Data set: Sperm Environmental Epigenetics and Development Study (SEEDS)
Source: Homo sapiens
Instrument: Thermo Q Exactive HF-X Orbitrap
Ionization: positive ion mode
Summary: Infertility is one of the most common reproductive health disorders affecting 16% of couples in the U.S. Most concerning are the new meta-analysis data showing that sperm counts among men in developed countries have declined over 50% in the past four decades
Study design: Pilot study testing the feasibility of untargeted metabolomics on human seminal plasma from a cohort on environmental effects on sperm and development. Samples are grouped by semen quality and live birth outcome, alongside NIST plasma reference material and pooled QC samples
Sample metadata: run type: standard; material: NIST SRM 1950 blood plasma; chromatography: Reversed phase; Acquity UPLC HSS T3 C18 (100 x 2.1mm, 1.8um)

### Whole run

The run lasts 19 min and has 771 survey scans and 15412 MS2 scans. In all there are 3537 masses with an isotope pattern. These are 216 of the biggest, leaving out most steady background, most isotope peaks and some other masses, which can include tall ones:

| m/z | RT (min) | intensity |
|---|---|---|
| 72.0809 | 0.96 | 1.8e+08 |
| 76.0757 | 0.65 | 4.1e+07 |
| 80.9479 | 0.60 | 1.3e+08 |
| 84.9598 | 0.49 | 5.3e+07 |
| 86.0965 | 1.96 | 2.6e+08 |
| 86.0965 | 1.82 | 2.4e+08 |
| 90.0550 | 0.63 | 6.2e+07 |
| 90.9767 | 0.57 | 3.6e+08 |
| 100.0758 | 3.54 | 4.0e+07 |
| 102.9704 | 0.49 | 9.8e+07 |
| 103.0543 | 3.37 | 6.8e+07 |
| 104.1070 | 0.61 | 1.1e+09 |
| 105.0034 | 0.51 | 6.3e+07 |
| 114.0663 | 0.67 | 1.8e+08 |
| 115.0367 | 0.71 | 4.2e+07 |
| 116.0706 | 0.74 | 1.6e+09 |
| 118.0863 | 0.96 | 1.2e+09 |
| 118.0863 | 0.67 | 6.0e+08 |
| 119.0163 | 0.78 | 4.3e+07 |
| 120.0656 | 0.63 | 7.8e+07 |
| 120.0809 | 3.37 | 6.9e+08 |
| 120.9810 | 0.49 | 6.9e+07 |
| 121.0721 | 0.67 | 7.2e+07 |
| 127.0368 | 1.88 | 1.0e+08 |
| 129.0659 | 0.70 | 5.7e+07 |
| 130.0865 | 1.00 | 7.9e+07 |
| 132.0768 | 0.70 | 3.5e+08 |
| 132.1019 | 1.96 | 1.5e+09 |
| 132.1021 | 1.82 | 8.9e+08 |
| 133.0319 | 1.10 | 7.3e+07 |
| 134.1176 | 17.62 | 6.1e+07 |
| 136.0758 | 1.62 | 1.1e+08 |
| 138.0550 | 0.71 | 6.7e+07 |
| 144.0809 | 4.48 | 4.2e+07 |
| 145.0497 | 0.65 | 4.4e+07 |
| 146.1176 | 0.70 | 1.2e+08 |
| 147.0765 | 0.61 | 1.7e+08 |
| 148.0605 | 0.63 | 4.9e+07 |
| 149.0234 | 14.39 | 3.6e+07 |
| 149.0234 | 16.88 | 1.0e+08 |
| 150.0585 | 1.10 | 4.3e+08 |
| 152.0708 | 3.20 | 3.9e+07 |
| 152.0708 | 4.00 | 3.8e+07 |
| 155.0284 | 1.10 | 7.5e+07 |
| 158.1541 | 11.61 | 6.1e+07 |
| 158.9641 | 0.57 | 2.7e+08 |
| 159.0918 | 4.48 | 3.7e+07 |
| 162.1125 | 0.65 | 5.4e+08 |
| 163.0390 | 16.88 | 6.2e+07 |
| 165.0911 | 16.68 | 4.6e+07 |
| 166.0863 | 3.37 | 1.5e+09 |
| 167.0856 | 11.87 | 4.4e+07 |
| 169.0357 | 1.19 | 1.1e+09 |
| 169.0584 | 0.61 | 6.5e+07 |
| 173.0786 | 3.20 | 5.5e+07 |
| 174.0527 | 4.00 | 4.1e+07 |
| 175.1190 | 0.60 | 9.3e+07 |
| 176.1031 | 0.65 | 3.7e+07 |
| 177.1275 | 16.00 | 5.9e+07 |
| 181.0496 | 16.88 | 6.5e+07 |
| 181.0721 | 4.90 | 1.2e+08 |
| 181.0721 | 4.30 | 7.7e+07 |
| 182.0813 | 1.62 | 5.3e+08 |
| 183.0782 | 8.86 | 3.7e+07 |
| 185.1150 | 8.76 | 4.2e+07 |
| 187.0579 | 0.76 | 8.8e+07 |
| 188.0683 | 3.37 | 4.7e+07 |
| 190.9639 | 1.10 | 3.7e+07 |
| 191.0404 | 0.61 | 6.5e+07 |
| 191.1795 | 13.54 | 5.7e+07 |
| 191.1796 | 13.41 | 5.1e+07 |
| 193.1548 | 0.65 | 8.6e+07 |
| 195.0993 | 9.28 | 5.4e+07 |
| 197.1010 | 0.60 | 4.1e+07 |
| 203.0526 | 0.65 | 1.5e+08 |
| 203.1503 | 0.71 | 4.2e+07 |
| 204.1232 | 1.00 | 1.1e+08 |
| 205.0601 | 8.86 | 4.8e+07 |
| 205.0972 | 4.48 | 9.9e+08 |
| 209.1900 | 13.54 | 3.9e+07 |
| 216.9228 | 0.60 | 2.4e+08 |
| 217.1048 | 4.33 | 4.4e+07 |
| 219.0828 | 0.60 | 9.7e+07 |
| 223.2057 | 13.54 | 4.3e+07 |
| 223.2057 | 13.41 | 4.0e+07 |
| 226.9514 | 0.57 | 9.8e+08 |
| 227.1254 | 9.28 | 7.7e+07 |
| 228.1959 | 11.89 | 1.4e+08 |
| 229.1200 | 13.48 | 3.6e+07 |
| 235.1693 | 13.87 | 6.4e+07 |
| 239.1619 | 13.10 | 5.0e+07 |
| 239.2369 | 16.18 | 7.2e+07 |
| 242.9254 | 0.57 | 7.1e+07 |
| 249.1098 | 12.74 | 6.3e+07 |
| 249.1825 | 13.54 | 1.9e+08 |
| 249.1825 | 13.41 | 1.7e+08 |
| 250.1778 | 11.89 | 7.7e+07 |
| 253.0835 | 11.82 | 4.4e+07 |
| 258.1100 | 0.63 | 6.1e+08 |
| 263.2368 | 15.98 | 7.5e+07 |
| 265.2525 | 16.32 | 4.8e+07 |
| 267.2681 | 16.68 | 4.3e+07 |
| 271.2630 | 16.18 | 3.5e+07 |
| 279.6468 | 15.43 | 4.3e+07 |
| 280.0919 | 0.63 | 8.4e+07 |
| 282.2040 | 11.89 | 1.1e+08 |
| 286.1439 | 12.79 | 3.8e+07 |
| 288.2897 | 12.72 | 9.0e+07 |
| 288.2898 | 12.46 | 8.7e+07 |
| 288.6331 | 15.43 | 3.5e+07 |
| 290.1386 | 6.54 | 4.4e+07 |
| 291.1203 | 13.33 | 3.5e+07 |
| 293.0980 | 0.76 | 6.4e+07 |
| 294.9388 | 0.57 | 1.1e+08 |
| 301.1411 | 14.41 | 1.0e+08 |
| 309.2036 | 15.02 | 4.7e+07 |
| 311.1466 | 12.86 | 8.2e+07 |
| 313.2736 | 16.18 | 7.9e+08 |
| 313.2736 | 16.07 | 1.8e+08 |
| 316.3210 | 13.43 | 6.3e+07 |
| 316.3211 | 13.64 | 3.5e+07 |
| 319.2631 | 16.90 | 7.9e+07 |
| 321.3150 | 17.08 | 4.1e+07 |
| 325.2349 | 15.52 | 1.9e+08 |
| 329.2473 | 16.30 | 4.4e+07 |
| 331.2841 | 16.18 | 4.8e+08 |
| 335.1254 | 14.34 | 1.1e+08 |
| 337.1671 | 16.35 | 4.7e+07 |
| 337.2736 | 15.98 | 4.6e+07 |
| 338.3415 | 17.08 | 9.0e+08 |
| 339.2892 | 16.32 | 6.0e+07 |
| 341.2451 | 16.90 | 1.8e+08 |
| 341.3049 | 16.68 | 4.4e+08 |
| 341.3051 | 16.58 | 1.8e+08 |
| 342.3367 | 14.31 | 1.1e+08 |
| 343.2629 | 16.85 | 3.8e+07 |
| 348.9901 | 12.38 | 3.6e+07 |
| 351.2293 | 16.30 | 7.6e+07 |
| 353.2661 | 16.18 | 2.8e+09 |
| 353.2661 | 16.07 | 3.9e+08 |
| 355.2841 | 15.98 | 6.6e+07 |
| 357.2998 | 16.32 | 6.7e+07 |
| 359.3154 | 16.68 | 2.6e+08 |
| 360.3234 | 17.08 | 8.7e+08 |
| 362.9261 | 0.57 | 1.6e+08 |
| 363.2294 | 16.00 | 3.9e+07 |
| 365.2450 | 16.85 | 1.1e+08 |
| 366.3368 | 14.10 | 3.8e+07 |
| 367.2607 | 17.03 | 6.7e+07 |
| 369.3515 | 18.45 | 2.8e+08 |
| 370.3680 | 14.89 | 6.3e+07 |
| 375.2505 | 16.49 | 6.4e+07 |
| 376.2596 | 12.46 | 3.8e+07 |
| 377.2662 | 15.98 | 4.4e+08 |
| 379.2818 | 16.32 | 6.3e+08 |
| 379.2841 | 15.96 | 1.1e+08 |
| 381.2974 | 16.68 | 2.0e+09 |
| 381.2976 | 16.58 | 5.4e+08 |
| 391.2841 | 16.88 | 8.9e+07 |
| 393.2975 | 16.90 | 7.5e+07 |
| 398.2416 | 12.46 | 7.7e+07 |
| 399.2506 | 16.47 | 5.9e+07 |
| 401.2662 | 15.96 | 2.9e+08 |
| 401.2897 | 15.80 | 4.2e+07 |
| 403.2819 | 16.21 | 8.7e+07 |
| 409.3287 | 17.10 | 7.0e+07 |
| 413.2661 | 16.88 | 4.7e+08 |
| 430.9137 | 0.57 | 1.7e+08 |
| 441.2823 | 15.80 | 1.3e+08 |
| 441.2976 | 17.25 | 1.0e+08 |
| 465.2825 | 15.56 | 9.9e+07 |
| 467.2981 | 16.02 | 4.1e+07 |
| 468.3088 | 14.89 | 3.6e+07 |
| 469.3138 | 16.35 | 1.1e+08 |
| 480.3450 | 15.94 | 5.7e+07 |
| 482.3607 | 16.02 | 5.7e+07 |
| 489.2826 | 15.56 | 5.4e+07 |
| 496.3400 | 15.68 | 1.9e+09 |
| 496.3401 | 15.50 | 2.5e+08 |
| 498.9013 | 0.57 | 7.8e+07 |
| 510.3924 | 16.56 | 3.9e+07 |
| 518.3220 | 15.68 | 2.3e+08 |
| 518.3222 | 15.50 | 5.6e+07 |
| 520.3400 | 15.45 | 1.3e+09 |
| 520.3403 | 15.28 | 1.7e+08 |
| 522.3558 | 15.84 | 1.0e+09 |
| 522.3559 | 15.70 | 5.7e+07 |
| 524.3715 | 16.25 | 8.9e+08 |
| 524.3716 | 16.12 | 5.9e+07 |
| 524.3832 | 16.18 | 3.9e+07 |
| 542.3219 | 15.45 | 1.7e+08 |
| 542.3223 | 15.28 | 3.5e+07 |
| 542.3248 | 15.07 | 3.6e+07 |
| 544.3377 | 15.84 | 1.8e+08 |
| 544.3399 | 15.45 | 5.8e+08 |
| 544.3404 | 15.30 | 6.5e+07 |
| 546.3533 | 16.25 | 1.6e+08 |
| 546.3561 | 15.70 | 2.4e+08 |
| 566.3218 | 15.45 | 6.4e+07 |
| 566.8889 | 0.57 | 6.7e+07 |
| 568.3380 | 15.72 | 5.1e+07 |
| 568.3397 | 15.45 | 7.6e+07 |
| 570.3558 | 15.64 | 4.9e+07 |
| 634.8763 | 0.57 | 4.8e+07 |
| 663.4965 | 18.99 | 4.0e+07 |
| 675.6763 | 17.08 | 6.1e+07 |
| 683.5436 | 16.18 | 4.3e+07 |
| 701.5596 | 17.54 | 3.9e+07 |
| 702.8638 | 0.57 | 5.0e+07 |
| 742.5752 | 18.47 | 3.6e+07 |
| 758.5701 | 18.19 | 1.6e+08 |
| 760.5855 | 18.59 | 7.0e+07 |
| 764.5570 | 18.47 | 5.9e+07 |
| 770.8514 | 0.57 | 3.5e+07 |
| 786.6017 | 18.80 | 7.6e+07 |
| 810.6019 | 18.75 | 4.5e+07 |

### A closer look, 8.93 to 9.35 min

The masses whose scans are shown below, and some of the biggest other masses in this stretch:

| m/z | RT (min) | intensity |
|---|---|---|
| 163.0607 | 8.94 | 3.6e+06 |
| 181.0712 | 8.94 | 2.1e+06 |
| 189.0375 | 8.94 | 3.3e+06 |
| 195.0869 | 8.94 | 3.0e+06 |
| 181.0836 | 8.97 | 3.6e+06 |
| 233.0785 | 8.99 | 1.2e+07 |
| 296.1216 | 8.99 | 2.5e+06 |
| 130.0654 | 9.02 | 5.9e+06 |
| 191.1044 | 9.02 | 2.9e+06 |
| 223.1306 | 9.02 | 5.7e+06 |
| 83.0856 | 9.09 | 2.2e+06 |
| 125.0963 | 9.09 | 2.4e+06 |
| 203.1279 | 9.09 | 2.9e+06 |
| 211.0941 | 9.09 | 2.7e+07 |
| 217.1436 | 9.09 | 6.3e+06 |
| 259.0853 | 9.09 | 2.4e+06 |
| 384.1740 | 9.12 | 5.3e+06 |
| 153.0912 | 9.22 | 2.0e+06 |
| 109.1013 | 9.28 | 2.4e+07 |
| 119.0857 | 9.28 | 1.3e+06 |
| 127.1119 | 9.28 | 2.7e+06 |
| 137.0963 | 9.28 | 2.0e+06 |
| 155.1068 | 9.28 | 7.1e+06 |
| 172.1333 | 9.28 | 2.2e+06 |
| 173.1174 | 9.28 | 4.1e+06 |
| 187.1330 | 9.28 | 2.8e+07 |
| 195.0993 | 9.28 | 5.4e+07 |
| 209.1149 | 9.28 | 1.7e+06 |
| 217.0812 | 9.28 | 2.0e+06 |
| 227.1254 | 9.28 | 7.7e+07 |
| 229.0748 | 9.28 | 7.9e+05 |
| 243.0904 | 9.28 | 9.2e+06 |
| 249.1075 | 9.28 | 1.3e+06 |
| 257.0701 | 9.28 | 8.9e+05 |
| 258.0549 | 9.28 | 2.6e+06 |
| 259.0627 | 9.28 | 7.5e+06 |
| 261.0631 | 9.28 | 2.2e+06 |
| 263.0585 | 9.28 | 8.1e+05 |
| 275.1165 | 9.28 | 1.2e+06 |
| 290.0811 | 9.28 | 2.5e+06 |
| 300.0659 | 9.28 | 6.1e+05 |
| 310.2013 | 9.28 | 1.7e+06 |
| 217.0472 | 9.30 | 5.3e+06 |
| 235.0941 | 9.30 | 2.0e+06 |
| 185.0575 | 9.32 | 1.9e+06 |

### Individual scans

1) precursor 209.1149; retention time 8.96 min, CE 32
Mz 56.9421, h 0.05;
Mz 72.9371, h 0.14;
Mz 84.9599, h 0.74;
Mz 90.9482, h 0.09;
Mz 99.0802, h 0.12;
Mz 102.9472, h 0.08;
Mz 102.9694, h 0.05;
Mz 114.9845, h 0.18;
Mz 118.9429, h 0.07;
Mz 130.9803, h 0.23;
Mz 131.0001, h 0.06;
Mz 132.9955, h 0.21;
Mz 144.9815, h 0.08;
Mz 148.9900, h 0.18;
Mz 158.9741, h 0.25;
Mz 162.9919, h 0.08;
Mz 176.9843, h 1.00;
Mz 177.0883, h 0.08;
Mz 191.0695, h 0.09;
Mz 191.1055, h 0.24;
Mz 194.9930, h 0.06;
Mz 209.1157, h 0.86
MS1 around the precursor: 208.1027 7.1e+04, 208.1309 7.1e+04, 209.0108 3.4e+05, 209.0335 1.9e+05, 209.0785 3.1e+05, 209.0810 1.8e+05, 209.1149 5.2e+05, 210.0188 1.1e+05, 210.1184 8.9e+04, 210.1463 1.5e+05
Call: Fragments with one fitting formula: 99.0802 C6H11O+. Formula: undetermined. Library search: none. The spectrum may be mixed.

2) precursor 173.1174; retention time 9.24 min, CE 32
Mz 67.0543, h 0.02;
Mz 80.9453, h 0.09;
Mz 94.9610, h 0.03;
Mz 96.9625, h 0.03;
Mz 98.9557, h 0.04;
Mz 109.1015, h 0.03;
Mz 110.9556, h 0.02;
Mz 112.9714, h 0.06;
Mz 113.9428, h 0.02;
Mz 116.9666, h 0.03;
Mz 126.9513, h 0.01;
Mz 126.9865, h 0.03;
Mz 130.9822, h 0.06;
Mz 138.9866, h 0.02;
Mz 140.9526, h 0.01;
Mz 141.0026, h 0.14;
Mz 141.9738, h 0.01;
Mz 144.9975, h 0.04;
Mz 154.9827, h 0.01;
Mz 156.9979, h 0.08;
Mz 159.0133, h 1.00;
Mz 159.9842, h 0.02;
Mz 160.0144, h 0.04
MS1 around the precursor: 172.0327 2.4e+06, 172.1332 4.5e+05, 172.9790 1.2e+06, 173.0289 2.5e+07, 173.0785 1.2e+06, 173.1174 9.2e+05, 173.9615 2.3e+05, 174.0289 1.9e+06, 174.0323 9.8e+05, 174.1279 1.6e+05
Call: Composition C9H17O3+; not identified further. May be an in-source fragment. Some main peaks are unassigned, so the spectrum may be mixed. The spectrum may be mixed.

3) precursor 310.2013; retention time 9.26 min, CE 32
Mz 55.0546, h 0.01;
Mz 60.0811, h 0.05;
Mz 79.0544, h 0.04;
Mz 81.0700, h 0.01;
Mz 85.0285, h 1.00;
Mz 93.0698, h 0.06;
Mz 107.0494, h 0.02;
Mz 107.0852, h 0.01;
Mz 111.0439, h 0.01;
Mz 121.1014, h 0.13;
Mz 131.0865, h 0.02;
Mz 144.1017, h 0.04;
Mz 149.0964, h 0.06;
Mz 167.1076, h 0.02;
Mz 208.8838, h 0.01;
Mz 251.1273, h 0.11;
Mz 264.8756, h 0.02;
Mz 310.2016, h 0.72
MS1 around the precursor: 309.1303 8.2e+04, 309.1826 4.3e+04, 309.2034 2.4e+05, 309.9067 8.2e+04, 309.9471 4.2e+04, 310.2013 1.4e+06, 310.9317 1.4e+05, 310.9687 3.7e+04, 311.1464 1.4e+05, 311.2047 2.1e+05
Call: Fragments are those of a acylcarnitine. Mass fits CAR 10:3, C17H27NO4, as [M+H]+.
Peak formulas, by exact mass: 60.0811 = C3H10N+; 85.0285 = C4H5O2+; 93.0698 = C7H9+; 121.1014 = C9H13+; 149.0964 = C10H13O+; 251.1273 = C14H19O4+; 310.2016 = C17H28NO4+ (precursor)

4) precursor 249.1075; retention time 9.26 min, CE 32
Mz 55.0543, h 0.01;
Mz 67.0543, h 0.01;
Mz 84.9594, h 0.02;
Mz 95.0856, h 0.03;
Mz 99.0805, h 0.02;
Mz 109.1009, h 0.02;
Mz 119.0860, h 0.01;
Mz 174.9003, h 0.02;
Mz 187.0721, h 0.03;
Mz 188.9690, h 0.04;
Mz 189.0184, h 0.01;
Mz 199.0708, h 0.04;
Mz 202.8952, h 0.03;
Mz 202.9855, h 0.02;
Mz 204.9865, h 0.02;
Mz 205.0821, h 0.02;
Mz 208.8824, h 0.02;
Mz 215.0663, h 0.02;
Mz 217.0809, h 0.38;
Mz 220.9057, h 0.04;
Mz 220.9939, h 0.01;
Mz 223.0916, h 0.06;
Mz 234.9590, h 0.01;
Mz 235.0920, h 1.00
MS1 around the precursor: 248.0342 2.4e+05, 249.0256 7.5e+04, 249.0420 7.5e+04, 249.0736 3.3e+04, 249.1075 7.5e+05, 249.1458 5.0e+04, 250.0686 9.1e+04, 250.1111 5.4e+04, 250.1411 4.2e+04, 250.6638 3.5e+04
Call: Composition C8H14N6NaO2+; not identified further. Another ion of the same compound would help confirm this.
Peak formulas, by exact mass: 217.0809 = C7H10N6NaO+; 223.0916 = C6H12N6NaO2+; 235.0920 = C7H12N6NaO2+

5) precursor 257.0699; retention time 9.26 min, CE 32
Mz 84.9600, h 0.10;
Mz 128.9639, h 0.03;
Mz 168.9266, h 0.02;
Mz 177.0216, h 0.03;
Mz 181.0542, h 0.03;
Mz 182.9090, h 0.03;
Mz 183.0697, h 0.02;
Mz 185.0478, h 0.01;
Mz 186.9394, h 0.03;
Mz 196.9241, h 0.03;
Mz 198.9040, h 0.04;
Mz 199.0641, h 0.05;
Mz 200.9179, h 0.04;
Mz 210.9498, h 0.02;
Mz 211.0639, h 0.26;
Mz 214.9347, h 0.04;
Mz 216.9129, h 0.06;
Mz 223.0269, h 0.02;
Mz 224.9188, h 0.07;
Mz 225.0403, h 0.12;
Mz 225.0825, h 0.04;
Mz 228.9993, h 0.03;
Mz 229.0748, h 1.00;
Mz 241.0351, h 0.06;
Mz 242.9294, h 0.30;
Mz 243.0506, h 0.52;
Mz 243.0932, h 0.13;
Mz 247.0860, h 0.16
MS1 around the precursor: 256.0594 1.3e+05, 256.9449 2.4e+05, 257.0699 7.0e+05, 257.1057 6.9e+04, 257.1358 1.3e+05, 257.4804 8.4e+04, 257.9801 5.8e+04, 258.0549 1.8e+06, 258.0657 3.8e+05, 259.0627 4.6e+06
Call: Precursor loses CO to 229.0748, CH2O2 to 211.0639. Formula: undetermined. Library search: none.

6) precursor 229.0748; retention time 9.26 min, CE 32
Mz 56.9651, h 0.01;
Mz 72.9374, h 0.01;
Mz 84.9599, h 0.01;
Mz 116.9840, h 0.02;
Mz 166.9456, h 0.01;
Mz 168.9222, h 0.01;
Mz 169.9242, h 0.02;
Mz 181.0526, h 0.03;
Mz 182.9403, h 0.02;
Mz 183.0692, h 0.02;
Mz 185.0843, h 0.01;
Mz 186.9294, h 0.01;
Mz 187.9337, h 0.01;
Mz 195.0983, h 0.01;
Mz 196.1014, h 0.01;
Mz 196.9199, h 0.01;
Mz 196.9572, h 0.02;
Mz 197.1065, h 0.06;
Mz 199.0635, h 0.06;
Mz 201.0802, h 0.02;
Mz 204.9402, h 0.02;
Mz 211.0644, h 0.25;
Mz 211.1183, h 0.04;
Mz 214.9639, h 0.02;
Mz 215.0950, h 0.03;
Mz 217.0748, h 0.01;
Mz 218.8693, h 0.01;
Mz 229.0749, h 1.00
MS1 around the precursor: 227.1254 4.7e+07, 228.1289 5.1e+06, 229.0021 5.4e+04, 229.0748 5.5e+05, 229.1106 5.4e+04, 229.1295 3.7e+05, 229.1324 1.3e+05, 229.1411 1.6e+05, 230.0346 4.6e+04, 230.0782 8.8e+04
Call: Precursor loses H2O to 211.0644. Formula: undetermined. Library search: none. The spectrum may be mixed.

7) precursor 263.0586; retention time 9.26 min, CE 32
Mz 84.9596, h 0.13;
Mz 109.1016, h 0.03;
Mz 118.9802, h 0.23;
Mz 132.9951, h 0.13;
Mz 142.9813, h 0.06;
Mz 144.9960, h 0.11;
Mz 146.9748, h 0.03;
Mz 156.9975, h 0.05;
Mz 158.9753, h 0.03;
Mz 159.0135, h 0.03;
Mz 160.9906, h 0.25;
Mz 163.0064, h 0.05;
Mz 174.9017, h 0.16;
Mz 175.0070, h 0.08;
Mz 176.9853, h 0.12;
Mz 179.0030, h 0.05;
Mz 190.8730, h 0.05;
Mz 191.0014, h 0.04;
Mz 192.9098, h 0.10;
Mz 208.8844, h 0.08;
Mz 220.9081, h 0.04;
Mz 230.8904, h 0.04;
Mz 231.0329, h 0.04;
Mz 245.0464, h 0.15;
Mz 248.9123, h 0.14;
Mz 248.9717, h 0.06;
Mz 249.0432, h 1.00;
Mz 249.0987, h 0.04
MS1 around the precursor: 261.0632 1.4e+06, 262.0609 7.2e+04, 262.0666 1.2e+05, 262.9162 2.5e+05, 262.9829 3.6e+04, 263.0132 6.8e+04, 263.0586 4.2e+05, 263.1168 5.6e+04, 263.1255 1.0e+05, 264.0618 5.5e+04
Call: Formula candidates: C10H15O6S+ 0.47. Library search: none. The spectrum may be mixed.

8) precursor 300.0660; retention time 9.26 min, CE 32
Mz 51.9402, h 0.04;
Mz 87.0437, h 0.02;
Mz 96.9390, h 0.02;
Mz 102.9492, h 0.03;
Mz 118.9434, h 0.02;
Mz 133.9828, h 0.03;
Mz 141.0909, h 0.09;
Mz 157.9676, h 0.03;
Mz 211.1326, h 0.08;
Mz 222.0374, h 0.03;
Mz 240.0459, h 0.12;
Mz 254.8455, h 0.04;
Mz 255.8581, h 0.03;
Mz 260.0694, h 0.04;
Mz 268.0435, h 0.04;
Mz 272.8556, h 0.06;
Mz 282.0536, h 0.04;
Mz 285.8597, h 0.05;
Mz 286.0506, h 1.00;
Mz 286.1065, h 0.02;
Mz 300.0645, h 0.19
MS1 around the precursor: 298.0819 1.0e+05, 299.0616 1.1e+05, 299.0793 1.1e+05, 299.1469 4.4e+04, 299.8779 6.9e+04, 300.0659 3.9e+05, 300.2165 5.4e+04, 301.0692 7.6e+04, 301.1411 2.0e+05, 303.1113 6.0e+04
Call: Precursor loses C2H4O2 to 240.0459. Fragments with one fitting formula: 141.0909 C8H13O2+. Formula: undetermined. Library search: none.

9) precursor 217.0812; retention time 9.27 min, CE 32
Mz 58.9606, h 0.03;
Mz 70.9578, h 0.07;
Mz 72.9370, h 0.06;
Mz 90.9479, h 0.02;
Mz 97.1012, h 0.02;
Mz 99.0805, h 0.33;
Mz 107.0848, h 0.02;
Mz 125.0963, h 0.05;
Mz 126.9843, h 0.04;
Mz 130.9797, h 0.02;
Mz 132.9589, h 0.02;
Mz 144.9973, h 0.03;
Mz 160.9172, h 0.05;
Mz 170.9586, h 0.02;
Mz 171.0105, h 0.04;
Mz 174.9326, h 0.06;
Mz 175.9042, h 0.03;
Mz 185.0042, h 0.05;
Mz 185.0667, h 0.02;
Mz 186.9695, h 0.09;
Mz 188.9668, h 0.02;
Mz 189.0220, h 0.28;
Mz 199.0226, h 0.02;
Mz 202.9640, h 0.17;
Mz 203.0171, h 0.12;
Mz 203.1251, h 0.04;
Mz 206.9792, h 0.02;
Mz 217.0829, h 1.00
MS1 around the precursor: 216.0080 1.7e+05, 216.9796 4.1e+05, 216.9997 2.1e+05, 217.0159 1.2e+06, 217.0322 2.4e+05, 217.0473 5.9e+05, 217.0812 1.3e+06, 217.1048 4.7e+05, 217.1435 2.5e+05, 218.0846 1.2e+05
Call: Appears at about the same time as scan 2, and together they fit one molecule, C9H16O3, as [M+H]+ there and [M+2Na-H]+ here. Going by this scan only: Formula: undetermined. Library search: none. The spectrum may be mixed.

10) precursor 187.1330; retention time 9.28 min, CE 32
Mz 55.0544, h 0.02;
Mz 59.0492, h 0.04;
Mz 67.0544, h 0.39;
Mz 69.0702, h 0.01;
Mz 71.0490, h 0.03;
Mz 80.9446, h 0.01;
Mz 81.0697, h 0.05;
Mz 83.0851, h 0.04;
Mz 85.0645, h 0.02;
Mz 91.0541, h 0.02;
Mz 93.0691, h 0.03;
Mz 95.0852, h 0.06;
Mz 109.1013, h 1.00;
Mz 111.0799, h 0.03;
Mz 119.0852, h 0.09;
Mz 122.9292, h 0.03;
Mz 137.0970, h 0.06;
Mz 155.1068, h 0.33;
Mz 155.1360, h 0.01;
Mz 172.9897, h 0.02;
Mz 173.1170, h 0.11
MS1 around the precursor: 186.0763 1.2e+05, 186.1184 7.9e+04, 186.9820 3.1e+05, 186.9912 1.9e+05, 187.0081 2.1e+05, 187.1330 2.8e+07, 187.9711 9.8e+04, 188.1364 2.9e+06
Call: C10H19O3+; most likely C10H18O3 as [M+H]+. No structure assigned.
Peak formulas, by exact mass: 59.0492 = C3H7O+; 67.0544 = C5H7+; 81.0697 = C6H9+; 83.0851 = C6H11+; 95.0852 = C7H11+; 109.1013 = C8H13+; 119.0852 = C9H11+; 137.0970 = C9H13O+; 155.1068 = C9H15O2+; 173.1170 = C9H17O3+
Structure candidates for C10H18O3 [M+H]+, most likely first: Methyl 9-oxononanoate, COC(=O)CCCCCCCC=O: 0.31; not listed: 0.69

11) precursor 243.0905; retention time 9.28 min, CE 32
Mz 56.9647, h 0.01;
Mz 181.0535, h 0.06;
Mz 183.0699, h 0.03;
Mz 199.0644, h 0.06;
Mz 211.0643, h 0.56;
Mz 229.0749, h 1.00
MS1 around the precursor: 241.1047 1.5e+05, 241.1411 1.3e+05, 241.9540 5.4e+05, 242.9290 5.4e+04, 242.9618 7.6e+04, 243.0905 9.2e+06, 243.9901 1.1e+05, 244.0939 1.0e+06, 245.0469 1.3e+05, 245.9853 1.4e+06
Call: Reads as metal adduct ion.

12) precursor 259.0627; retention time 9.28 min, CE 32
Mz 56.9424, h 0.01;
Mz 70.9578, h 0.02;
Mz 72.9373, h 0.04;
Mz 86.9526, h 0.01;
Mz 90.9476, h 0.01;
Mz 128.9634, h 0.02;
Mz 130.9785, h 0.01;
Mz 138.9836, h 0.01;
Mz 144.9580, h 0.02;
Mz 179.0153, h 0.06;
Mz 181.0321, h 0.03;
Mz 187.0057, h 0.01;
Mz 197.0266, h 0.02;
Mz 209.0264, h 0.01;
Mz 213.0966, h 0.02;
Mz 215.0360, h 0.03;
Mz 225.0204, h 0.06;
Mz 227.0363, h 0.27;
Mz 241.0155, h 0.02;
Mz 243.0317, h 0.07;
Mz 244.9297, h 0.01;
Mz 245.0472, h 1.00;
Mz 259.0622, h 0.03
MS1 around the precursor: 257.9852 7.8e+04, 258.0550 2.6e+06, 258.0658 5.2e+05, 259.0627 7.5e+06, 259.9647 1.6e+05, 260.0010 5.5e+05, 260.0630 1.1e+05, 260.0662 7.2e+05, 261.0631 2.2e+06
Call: Precursor loses CH4O to 227.0363. Formula candidates: C10H12N4NaOS+ 0.10. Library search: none.

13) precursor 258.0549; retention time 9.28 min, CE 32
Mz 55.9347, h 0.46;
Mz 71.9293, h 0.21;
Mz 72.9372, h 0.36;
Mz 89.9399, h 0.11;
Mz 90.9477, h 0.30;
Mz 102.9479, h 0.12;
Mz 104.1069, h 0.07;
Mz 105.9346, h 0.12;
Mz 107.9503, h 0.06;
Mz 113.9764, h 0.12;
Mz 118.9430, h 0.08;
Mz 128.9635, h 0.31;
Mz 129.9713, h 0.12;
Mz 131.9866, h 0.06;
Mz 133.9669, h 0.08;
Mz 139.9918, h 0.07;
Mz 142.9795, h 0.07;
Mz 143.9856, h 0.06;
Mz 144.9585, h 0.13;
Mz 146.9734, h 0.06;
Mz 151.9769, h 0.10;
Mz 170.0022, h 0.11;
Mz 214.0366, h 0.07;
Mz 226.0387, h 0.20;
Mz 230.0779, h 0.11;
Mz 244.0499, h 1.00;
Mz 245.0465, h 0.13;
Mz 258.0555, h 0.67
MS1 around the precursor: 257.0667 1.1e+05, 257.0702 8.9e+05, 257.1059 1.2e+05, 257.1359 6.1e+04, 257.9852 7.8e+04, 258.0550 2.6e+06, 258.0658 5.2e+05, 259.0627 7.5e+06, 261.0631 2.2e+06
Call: Reads as inorganic or metal-containing ion.

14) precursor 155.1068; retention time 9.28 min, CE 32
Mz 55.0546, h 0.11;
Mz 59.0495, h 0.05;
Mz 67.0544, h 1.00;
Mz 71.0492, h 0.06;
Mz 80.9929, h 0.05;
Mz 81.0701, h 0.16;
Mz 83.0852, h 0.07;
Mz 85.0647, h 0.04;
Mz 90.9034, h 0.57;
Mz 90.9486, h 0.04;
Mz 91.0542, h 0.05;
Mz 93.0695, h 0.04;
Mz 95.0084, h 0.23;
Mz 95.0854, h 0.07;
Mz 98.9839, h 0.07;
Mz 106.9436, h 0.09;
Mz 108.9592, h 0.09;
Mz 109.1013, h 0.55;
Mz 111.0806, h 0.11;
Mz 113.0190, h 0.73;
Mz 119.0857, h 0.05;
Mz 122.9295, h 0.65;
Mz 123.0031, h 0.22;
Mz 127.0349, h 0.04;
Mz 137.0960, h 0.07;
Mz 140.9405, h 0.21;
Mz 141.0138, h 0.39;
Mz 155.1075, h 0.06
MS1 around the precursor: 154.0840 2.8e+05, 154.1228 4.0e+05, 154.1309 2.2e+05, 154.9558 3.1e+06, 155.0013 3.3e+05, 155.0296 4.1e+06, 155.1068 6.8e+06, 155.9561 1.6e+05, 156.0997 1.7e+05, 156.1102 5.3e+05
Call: Comes out with scan 10, whose fragments include this mass, so it may be a piece formed before the scan. Going by this scan only: Composition C9H15O2+; not identified further. A better scan would help confirm this. Some main peaks are unassigned, so the spectrum may be mixed. The spectrum may be mixed.

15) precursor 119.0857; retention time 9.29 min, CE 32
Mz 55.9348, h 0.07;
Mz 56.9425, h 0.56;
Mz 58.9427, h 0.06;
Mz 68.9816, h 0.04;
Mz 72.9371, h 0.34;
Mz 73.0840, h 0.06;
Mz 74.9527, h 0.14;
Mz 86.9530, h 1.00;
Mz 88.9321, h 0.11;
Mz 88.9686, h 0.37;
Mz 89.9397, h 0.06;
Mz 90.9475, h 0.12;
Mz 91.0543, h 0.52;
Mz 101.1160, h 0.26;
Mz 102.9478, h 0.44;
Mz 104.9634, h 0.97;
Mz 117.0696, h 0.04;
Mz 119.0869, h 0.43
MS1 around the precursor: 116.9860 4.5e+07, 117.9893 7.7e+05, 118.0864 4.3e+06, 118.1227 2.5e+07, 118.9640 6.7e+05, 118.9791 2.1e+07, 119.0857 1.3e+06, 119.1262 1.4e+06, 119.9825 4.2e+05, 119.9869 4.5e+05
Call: Reads as inorganic or metal-containing ion. The spectrum may be mixed.

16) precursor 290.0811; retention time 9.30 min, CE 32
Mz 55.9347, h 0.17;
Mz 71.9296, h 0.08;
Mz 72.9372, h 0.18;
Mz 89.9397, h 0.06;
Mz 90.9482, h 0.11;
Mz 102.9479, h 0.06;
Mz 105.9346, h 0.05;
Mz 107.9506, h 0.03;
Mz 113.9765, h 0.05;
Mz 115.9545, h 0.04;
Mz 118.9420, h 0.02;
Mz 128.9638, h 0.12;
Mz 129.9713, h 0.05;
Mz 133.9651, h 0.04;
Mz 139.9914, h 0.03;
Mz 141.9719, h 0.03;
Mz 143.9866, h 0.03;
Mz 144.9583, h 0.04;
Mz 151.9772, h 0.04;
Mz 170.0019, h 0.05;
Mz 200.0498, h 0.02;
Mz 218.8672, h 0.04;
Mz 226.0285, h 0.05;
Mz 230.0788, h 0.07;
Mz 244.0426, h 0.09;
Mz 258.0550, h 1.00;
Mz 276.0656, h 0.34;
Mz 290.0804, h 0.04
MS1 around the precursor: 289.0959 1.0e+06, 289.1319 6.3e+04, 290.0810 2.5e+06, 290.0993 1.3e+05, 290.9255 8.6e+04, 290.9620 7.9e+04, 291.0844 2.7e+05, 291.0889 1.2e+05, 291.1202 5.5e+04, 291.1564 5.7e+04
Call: Reads as iron adduct ion (FeC11H22O5+).

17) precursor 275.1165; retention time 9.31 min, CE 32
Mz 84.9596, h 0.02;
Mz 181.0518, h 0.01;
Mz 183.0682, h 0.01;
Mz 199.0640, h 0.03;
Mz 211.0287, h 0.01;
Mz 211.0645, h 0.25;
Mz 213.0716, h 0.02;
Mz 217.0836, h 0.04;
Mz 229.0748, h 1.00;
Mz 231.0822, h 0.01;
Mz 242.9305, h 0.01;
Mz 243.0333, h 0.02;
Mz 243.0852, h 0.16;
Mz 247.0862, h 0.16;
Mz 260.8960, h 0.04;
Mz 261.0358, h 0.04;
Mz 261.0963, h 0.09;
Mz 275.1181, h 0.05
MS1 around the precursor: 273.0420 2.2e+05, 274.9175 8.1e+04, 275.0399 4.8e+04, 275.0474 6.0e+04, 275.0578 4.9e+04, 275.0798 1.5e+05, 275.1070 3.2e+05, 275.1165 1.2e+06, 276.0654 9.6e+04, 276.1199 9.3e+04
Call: Reads as metal adduct ion.

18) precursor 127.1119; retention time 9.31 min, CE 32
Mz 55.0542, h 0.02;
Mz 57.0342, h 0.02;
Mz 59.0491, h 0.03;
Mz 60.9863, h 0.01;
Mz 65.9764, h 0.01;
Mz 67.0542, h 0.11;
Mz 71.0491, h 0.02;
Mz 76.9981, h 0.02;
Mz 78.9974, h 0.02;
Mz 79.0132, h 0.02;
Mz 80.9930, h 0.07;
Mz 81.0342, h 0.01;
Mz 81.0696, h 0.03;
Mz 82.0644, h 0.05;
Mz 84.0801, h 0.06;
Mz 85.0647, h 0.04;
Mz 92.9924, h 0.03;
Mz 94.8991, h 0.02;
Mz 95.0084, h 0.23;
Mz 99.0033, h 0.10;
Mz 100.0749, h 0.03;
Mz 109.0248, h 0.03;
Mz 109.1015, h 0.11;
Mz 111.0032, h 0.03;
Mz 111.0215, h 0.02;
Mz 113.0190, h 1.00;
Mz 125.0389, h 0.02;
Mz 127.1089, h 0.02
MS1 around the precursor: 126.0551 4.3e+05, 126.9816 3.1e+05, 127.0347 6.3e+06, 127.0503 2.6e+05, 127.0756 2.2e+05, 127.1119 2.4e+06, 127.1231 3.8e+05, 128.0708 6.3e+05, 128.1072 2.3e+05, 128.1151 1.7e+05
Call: Best ion formula, uncertain: C8H15O+. Some main peaks are unassigned, so the spectrum may be mixed. The spectrum may be mixed.

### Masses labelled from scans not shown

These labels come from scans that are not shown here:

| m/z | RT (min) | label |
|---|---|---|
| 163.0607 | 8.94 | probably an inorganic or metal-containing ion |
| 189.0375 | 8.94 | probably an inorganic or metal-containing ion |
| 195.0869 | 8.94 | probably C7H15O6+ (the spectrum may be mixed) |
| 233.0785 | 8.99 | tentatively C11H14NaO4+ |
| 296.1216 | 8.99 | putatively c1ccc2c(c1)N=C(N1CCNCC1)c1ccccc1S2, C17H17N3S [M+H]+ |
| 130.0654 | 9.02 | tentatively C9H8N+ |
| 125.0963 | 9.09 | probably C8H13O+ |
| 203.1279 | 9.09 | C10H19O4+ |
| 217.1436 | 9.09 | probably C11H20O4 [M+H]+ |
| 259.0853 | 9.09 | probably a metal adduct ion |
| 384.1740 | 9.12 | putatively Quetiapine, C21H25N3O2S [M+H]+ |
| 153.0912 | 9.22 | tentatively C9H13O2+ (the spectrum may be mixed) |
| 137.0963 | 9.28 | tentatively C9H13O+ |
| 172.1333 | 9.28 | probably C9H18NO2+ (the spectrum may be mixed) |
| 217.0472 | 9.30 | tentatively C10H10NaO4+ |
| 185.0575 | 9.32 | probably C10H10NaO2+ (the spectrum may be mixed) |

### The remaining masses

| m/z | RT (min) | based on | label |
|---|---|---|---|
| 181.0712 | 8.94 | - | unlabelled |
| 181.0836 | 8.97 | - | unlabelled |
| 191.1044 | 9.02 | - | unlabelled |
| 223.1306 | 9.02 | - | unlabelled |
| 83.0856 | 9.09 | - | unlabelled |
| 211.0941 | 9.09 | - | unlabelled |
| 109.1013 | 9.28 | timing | probably an in-source fragment of the molecule that gives 187.1330 (C10H18O3) |
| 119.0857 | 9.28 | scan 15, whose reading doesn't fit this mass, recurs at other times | unlabelled (perhaps background, or a peak's tail) |
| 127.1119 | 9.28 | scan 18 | tentatively C8H15O+ (the spectrum may be mixed) |
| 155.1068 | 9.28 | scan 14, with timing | C9H15O2+, probably an in-source fragment of the molecule that gives 187.1330 (C10H18O3) |
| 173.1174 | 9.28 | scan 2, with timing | C9H17O3+, probably an in-source fragment of the molecule that gives 187.1330 (C10H18O3) |
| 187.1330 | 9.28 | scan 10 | probably C10H18O3 [M+H]+ |
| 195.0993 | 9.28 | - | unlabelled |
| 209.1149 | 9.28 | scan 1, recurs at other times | unlabelled (perhaps background, or a peak's tail) |
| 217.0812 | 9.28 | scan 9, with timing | probably an in-source fragment of the molecule that gives 249.1075 (C8H14N6NaO2+) |
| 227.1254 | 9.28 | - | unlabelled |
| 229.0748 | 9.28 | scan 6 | unlabelled |
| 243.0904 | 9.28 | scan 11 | probably a metal adduct ion |
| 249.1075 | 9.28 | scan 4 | probably C8H14N6NaO2+ |
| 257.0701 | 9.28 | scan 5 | unlabelled |
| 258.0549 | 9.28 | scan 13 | probably an inorganic or metal-containing ion |
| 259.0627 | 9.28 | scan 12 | unlabelled |
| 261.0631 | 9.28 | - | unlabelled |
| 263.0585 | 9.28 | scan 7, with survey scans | probably an isotope peak of 261.0631 |
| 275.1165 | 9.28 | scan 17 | probably a metal adduct ion |
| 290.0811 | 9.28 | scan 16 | probably an iron adduct ion |
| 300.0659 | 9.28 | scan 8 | unlabelled |
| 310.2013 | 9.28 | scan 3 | CAR 10:3, C17H27NO4 [M+H]+ |
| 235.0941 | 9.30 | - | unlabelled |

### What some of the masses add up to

- At 9.28 min, 4 masses probably come from one molecule, C10H18O3: 187.1330 [M+H]+, 109.1013 fragment, 155.1068 fragment and 173.1174 fragment.